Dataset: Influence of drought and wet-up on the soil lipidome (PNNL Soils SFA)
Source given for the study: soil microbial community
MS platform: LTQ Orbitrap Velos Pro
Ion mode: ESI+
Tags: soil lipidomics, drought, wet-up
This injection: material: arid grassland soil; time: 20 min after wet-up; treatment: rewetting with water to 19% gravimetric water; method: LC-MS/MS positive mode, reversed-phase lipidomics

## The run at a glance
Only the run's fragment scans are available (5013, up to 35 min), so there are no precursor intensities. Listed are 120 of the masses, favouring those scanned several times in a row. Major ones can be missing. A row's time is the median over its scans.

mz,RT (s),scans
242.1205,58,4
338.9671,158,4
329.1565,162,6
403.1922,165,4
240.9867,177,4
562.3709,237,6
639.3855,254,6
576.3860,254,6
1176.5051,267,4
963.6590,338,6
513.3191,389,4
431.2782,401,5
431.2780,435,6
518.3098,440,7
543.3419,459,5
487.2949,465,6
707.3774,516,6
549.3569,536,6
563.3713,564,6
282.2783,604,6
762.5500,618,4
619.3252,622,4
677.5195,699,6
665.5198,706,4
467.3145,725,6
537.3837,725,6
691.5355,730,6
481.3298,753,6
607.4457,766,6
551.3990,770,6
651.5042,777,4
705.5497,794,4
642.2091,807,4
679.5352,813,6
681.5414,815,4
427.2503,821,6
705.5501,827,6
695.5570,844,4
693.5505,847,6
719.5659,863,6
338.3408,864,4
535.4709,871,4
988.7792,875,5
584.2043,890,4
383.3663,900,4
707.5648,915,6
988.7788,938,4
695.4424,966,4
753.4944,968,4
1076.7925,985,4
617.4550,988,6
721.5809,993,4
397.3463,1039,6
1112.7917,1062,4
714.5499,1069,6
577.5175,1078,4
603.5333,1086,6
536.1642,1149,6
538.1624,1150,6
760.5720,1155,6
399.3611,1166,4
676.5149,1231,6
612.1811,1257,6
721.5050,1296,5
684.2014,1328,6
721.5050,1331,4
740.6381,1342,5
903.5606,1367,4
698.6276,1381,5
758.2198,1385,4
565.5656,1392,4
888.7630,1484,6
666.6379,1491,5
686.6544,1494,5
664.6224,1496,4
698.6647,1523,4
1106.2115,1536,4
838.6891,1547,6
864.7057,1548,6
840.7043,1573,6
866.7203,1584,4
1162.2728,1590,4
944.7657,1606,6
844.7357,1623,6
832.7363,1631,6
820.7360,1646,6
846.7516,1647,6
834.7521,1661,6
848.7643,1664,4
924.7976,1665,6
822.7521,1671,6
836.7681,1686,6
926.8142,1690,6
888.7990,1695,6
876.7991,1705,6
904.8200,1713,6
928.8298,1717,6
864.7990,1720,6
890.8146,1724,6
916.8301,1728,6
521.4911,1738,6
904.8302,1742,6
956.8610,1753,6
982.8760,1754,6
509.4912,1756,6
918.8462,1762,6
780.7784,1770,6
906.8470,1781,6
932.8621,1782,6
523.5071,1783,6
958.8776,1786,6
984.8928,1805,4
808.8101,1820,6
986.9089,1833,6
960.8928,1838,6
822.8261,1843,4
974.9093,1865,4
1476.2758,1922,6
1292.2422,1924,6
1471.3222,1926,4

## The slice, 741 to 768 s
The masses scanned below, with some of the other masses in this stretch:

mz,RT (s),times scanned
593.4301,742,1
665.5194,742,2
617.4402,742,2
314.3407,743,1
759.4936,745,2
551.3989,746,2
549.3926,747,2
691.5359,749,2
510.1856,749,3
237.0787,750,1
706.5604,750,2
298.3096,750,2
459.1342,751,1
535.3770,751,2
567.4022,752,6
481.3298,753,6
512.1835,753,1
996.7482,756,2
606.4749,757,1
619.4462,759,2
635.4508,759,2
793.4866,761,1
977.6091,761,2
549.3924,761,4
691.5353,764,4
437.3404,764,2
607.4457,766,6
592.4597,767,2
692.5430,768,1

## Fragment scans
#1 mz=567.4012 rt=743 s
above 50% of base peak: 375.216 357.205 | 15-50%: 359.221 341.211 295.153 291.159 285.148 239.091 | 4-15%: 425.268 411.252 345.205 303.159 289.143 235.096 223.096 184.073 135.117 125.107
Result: Ion C36H55O5+, likely [M+H]+ of C36H54O5; structure open. Likely class: Prenol lipids.
Possible structures for C36H54O5 [M+H]+ (probability): CCC(C)C(=O)C12C(=O)C3(CC=C(C)CCC=C(C)C)CC(CC(C(C)(C)O)C(CC=C(C)C)(C3=O)C1=O)C2(C)C, p=6%; CCC(C)C(=O)C1C(=O)C2(CC=C(C)C)OC(=O)C(CC=C(C)CCC=C(C)C)(CC(CC=C(C)C)C1(C)C)C2=O, p=4%; other, p=90%
Assigned peaks: 425.268 C27H37O4+; 411.252 C26H35O4+; 375.216 C22H31O5+; 359.221 C22H31O4+; 357.205 C22H29O4+; 345.205 C21H29O4+; 341.211 C22H29O3+; 303.159 C18H23O4+; 295.153 C16H23O5+; 291.159 C17H23O4+; 289.143 C17H21O4+; 285.148 C18H21O3+; 239.091 C12H15O5+; 235.096 C13H15O4+; 223.096 C12H15O4+; 135.117 C10H15+

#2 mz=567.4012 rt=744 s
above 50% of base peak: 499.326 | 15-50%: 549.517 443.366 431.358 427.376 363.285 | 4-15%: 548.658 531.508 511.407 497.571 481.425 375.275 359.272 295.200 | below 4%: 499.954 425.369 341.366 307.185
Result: Tentative composition C36H55O5+. This scan alone may not settle the call. Some main peaks are unassigned, so the spectrum may be mixed.

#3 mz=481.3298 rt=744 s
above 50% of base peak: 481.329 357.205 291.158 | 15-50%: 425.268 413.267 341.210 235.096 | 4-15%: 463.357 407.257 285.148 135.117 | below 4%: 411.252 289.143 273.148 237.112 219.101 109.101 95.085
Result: Tentative composition C31H45O4+.
Assigned peaks: 481.329 C31H45O4+ (precursor); 425.268 C27H37O4+ loss of C4H8; 413.267 C26H37O4+ loss of C5H8; 407.257 C27H35O3+ loss of C4H10O; 357.205 C22H29O4+; 341.210 C22H29O3+; 291.158 C17H23O4+; 285.148 C18H21O3+; 235.096 C13H15O4+; 135.117 C10H15+

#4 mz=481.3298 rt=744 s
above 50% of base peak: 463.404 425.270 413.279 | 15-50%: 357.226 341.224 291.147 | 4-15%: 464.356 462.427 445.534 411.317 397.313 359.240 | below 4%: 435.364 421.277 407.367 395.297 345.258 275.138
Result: Tentative composition C31H45O4+. This scan alone may not settle the call. Some main peaks are unassigned, so the spectrum may be mixed.

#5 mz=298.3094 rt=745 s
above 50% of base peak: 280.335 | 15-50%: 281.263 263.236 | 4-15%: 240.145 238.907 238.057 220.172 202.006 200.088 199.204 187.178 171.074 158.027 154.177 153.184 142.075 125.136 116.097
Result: Tentative composition C19H40NO+.

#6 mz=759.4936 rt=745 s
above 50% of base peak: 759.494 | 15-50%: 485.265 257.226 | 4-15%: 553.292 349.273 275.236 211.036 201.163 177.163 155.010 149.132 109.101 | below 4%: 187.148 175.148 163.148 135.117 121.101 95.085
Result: Ranked ion formulas (unconfirmed): C44H72O8P+, score 0.65. Top candidate: [M+H]+ of C44H71O8P. If C44H72O8P+: peaks explained: 553.292 C29H46O8P+, 485.265 C25H42O7P+, 349.273 C22H37O3+, 275.236 C19H31O+, 257.226 C19H29+, 211.036 C6H12O6P+, 201.163 C15H21+, 187.148 C14H19+, 177.163 C13H21+, 175.148 C13H19+, 163.148 C12H19+, 155.010 C3H8O5P+, 149.132 C11H17+, 135.117 C10H15+, 121.101 C9H13+, 109.101 C8H13+, 95.085 C7H11+.

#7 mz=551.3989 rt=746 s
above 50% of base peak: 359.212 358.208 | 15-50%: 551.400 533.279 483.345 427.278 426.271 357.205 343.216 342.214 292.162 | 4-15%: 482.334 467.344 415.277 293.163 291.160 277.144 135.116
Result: Tentative composition C36H53O4+. What was isolated is the M+2 isotope of that ion.

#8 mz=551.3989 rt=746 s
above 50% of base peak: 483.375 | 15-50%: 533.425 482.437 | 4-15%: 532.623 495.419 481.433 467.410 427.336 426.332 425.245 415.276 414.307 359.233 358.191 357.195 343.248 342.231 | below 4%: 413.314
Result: Tentative composition C36H53O4+. What was isolated is the M+2 isotope of that ion.

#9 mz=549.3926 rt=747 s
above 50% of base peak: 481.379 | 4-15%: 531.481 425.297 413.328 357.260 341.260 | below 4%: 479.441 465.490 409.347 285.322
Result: Tentative composition C36H53O4+. This scan alone may not settle the call.

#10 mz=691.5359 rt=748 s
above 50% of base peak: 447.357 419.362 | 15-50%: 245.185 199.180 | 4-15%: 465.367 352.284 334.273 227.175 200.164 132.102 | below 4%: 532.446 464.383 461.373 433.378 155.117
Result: Tentative composition C39H71N4O6+.
Assigned peaks: 465.367 C27H49N2O4+; 447.357 C27H47N2O3+; 419.362 C26H47N2O2+; 352.284 C21H38NO3+; 334.273 C21H36NO2+; 245.185 C12H25N2O3+; 227.175 C12H23N2O2+; 200.164 C11H22NO2+; 199.180 C11H23N2O+; 132.102 C6H14NO2+

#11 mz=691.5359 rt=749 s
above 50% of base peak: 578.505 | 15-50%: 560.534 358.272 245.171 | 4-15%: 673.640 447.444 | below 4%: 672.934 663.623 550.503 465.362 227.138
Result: Likely inorganic or metal-containing ion.

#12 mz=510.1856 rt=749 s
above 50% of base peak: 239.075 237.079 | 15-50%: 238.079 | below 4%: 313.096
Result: Ranked ion formulas (unconfirmed): C26H28N3O8+, score 0.20.

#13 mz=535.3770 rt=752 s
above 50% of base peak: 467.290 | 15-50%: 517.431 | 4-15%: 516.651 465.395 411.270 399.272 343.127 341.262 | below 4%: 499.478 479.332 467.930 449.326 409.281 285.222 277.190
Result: Tentative composition C35H51O4+. This scan alone may not settle the call. Some main peaks are unassigned, so the spectrum may be mixed.

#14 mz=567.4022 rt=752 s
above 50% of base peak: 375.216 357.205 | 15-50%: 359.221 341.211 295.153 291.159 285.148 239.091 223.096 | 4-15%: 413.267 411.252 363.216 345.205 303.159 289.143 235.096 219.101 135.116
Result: Ion C36H55O5+, likely [M+H]+ of C36H54O5; structure open. Likely class: Prenol lipids.
Possible structures for C36H54O5 [M+H]+ (probability): CCC(C)C(=O)C12C(=O)C3(CC=C(C)CCC=C(C)C)CC(CC(C(C)(C)O)C(CC=C(C)C)(C3=O)C1=O)C2(C)C, p=6%; CCC(C)C(=O)C1C(=O)C2(CC=C(C)C)OC(=O)C(CC=C(C)CCC=C(C)C)(CC(CC=C(C)C)C1(C)C)C2=O, p=4%; other, p=90%
Assigned peaks: 413.267 C26H37O4+; 411.252 C26H35O4+; 375.216 C22H31O5+; 363.216 C21H31O5+; 359.221 C22H31O4+; 357.205 C22H29O4+; 345.205 C21H29O4+; 341.211 C22H29O3+; 303.159 C18H23O4+; 295.153 C16H23O5+; 291.159 C17H23O4+; 289.143 C17H21O4+; 285.148 C18H21O3+; 239.091 C12H15O5+; 235.096 C13H15O4+; 223.096 C12H15O4+; 219.101 C13H15O3+; 135.116 C10H15+

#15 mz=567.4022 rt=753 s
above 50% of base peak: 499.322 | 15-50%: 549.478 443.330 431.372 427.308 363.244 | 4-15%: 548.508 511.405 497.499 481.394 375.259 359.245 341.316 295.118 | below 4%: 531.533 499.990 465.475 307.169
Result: Tentative composition C36H55O5+. This scan alone may not settle the call. Some main peaks are unassigned, so the spectrum may be mixed.

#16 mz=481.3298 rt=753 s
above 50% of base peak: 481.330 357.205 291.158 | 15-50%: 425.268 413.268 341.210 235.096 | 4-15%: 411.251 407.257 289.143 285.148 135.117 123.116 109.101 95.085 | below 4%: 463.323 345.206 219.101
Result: Tentative composition C31H45O4+.
Assigned peaks: 481.330 C31H45O4+ (precursor); 425.268 C27H37O4+ loss of C4H8; 413.268 C26H37O4+ loss of C5H8; 411.251 C26H35O4+ loss of C5H10; 407.257 C27H35O3+ loss of C4H10O; 357.205 C22H29O4+; 341.210 C22H29O3+; 291.158 C17H23O4+; 289.143 C17H21O4+; 285.148 C18H21O3+; 235.096 C13H15O4+; 135.117 C10H15+; 123.116 C9H15+; 109.101 C8H13+; 95.085 C7H11+

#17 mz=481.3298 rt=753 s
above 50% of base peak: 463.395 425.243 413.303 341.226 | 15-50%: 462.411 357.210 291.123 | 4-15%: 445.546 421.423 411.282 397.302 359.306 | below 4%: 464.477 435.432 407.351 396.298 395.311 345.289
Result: Tentative composition C31H45O4+. This scan alone may not settle the call. Some main peaks are unassigned, so the spectrum may be mixed.

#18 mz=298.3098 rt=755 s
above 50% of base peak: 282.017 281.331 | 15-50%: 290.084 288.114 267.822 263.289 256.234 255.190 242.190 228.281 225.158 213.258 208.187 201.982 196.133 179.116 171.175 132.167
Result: Tentative composition C19H40NO+. Some main peaks are unassigned, so the spectrum may be mixed.

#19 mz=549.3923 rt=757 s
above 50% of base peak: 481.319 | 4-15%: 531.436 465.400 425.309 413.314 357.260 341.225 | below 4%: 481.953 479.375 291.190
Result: Tentative composition C36H53O4+. This scan alone may not settle the call. Some main peaks are unassigned, so the spectrum may be mixed.

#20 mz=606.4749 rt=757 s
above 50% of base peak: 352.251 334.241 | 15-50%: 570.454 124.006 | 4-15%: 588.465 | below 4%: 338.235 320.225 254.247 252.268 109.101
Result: Ion C33H68NO6S+, likely [M+H]+ of C33H67NO6S; structure open. Likely class: Fatty Acyls.
Possible structures for C33H67NO6S [M+H]+ (probability): CC(C)CCCCCCCCCCCC(O)C(=O)NC(CS(=O)(=O)O)C(O)CCCCCCCCCCCC(C)C (in silico), p=7%; CCCCCCCCCCCCCCC(O)C(=O)NC(CS(=O)(=O)O)C(O)CCCCCCCCCCCCCC, p=4%; other, p=89%
Assigned peaks: 588.465 C33H66NO5S+ loss of H2O; 570.454 C33H64NO4S+ loss of 2 H2O; 352.251 C17H38NO4S+; 334.241 C17H36NO3S+; 124.006 C2H6NO3S+

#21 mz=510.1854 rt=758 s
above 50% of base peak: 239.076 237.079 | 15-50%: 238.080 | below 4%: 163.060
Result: Ranked ion formulas (unconfirmed): C26H28N3O8+, score 0.28.

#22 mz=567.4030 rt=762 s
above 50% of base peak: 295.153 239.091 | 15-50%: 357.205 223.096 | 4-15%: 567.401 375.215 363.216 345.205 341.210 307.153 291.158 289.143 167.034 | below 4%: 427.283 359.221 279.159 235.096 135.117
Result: Tentatively Furoadhyperforin B, CCC(C)C(=O)C12C(=O)C3=C(OC(C(C)(C)O)C3)C(CC=C(C)C)(CC(CC=C(C)C)C1(C)CCC=C(C)C)C2=O or a related isomer (C36H54O5, [M+H]+). Likely class: Prenol lipids.
Assigned peaks: 567.401 C36H55O5+ (precursor); 375.215 C22H31O5+; 363.216 C21H31O5+; 357.205 C22H29O4+; 345.205 C21H29O4+; 341.210 C22H29O3+; 307.153 C17H23O5+; 295.153 C16H23O5+; 291.158 C17H23O4+; 289.143 C17H21O4+; 239.091 C12H15O5+; 223.096 C12H15O4+; 167.034 C8H7O4+

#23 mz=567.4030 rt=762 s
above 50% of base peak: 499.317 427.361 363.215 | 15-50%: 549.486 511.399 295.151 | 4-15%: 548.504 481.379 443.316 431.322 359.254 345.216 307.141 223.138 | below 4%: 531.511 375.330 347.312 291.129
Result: Ion formula C36H55O5+; adduct and structure open. This scan alone may not settle the call. Some main peaks are unassigned, so the spectrum may be mixed.

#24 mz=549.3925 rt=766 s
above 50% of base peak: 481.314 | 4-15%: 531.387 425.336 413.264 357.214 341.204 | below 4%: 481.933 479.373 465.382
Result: Tentative composition C36H53O4+. This scan alone may not settle the call. Some main peaks are unassigned, so the spectrum may be mixed.

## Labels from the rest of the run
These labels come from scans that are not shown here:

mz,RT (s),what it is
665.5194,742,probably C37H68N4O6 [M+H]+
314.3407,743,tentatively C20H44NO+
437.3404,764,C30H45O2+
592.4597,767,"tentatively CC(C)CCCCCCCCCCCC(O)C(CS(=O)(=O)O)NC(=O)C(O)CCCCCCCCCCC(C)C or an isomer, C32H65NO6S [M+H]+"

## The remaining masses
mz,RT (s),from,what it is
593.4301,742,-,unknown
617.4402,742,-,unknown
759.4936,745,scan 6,unknown
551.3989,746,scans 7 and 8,perhaps an isotope peak of C36H53O4+
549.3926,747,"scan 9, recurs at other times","tentatively C36H53O4+ (perhaps background, or a peak's tail)"
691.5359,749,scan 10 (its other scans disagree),tentatively C39H71N4O6+
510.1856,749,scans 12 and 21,unknown
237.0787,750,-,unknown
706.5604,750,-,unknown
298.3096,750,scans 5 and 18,tentatively C19H40NO+
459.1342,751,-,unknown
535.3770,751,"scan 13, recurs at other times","tentatively C35H51O4+ (the spectrum may be mixed) (perhaps background, or a peak's tail)"
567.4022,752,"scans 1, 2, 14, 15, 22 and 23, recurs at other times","tentatively Furoadhyperforin B or an isomer, C36H54O5 [M+H]+ (perhaps background, or a peak's tail)"
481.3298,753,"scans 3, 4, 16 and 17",tentatively C31H45O4+
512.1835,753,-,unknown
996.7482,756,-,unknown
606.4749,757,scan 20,probably C33H67NO6S [M+H]+
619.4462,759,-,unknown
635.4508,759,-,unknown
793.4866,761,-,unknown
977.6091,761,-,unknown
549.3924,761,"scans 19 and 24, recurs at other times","tentatively C36H53O4+ (the spectrum may be mixed) (perhaps background, or a peak's tail)"
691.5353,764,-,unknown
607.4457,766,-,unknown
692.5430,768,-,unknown